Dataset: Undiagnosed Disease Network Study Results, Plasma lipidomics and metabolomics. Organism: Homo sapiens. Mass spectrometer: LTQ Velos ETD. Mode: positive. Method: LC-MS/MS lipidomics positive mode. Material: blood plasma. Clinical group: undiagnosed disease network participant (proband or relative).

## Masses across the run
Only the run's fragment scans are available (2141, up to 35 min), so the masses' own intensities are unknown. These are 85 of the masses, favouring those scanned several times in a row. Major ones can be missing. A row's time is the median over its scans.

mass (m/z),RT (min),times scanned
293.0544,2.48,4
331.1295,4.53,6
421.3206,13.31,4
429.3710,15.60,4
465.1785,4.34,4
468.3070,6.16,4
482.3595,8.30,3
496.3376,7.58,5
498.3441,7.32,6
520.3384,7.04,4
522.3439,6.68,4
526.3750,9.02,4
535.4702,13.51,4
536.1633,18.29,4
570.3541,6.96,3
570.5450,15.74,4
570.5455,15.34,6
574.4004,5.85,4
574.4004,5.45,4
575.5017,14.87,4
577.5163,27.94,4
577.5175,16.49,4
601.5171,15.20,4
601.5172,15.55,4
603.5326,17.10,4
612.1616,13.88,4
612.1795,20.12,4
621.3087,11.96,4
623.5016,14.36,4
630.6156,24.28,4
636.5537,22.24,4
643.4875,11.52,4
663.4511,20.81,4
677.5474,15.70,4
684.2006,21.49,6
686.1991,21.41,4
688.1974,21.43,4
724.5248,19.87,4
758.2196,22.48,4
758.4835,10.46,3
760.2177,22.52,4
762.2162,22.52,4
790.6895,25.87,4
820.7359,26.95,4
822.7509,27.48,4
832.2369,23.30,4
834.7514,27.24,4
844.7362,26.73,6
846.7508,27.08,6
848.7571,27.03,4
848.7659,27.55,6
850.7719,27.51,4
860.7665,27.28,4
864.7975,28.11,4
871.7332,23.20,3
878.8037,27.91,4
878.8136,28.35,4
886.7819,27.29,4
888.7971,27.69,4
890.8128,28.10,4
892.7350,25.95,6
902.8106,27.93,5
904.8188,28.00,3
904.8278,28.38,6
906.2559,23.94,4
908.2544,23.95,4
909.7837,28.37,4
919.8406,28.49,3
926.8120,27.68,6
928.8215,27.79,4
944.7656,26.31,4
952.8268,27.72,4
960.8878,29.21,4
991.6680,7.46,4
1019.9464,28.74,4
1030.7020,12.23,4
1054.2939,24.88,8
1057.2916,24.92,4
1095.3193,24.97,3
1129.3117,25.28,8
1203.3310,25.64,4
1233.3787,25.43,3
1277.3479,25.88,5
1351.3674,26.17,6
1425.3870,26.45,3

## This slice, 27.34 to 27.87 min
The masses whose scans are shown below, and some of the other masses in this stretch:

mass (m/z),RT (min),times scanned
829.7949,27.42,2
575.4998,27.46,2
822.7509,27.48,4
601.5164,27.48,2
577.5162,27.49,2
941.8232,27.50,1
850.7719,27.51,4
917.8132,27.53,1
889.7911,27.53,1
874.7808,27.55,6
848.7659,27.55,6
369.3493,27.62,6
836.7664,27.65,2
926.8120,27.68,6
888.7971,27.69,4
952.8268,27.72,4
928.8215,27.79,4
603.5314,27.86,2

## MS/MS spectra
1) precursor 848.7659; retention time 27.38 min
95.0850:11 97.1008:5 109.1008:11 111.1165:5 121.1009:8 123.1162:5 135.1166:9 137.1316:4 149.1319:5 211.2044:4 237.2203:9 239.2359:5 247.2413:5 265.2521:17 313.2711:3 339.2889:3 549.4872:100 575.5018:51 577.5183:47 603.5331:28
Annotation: [M+NH4]+ of TG 50:2, C53H98O6 (rule-based lipid annotation). Only the total of carbons and double bonds is known.

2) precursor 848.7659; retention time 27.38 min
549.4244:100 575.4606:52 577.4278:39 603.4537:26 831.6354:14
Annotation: The ion is C53H102NO6+. This scan alone may not settle the call. Much of the strong signal is not assigned to this ion.

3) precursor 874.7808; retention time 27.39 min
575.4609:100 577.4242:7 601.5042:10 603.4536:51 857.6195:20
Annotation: Ion formula probably C55H104NO6+. This scan alone may not settle the call. Much of the strong signal is not assigned to this ion.

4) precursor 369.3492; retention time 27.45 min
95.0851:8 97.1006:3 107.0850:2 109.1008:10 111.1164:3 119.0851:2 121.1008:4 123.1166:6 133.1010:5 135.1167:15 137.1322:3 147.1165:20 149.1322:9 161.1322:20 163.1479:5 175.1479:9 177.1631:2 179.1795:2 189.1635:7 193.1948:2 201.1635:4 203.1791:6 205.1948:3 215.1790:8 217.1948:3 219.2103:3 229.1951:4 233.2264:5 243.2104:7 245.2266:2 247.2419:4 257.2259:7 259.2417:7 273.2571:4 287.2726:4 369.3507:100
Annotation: The ion is C27H45+. Confidence 1.00. Likely class: Steroids and steroid derivatives.

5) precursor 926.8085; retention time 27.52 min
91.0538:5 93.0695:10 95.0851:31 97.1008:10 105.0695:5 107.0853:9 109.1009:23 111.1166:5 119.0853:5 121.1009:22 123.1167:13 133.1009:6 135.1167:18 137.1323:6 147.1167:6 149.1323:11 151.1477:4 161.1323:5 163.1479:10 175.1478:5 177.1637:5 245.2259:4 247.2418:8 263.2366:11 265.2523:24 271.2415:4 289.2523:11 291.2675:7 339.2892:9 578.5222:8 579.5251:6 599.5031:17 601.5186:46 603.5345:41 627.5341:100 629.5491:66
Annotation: triacylglycerol; TG 56:5; C59H104O6; [M+NH4]+.

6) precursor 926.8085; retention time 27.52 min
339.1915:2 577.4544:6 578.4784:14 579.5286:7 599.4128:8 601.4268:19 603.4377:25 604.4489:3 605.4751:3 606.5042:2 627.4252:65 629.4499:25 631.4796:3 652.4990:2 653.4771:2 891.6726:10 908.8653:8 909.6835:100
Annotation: Ion formula probably C59H106NO6+. The selected precursor is its M+2 isotope peak.

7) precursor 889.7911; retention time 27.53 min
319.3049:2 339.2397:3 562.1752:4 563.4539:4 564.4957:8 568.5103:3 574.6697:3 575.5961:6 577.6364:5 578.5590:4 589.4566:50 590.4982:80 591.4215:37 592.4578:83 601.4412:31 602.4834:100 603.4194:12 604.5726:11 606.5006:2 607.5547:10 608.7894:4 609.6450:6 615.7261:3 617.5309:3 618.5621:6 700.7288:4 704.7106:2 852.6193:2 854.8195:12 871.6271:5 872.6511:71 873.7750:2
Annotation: Ion formula probably C55H105N2O6+. Another ion of the same compound would help confirm this. Much of the strong signal is not assigned to this ion.

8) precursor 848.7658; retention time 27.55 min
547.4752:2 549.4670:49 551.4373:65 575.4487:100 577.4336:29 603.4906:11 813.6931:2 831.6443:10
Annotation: Ion formula probably C53H102NO6+. Much of the strong signal is not assigned to this ion.

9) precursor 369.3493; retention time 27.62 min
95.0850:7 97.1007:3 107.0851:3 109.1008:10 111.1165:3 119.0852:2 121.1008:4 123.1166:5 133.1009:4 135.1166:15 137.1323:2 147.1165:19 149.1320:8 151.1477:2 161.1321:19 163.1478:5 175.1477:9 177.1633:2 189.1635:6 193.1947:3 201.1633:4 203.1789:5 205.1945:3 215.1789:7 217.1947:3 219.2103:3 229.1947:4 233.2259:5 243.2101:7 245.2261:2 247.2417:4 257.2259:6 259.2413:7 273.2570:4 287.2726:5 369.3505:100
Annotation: The ion is C27H45+. Confidence 1.00. Likely class: Steroids and steroid derivatives.

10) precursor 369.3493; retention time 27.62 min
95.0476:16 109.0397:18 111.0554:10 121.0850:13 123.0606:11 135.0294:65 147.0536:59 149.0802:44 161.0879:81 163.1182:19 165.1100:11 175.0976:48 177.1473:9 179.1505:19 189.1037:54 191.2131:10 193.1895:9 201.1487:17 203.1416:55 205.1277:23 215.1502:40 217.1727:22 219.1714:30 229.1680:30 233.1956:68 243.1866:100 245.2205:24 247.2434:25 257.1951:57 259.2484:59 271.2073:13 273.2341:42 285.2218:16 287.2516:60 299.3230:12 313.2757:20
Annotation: The ion is C27H45+. This scan alone may not settle the call. Much of the strong signal is not assigned to this ion.

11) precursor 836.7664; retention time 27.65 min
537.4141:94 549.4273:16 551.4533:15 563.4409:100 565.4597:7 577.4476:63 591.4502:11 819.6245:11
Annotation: The ion is C52H102NO6+. This scan alone may not settle the call. Much of the strong signal is not assigned to this ion.

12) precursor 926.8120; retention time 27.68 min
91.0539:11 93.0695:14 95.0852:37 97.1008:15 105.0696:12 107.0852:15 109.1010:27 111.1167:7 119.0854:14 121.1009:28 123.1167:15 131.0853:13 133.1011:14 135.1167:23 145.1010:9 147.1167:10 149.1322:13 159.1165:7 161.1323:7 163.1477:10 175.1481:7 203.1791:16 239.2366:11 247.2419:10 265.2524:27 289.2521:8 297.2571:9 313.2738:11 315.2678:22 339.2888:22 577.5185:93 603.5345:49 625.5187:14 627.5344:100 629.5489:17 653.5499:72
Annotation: Assigned ions: 653.5499 C43H73O4+, 627.5344 C41H71O4+, 603.5345 C39H71O4+, 577.5185 C37H69O4+. Lipid: TG 56:5 (C59H104O6, [M+NH4]+).

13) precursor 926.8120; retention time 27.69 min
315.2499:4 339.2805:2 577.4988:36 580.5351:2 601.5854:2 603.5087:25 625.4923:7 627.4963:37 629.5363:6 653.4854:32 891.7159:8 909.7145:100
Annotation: Ion formula probably C59H108NO6+. Much of the strong signal is not assigned to this ion.

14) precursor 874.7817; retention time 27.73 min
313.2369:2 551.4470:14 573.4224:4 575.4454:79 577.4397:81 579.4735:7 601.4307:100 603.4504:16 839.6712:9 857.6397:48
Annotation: Ion formula probably C55H104NO6+. This scan alone may not settle the call. Much of the strong signal is not assigned to this ion.

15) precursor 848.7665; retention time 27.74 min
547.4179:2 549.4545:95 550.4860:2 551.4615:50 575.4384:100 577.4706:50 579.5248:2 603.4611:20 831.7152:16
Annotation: The ion is C53H102NO6+. This scan alone may not settle the call.

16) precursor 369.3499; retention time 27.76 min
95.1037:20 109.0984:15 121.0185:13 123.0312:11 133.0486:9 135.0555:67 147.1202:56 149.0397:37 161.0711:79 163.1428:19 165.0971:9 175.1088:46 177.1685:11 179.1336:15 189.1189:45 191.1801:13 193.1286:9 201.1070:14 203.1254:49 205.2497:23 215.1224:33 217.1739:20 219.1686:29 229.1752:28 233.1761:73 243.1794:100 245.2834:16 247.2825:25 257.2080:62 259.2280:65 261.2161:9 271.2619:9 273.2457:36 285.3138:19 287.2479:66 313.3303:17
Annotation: The ion is C27H45+. This scan alone may not settle the call. Much of the strong signal is not assigned to this ion.

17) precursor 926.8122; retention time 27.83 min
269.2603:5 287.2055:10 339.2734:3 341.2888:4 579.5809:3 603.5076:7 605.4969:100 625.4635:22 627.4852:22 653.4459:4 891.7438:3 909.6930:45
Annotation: The ion is C59H108NO6+. This scan alone may not settle the call.

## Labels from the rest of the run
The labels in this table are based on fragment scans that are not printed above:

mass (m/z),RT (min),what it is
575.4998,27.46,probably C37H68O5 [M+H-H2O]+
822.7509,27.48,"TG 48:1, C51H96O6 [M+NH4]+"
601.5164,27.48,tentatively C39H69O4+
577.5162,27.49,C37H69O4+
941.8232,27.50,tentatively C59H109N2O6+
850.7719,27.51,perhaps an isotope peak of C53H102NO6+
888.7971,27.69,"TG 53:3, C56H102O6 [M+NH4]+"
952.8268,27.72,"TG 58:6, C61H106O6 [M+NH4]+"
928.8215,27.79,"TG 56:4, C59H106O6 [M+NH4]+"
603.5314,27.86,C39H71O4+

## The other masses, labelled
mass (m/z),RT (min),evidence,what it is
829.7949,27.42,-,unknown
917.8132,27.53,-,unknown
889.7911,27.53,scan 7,tentatively C55H105N2O6+ (the spectrum may be mixed)
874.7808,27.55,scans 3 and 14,tentatively C55H104NO6+ (the spectrum may be mixed)
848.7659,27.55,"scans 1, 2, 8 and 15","TG 50:2, C53H98O6 [M+NH4]+"
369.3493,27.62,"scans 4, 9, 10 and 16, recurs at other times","C27H45+ (perhaps background, or a peak's tail)"
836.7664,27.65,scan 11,probably C52H102NO6+ (the spectrum may be mixed)
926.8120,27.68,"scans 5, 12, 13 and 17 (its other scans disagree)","TG 56:5, C59H104O6 [M+NH4]+"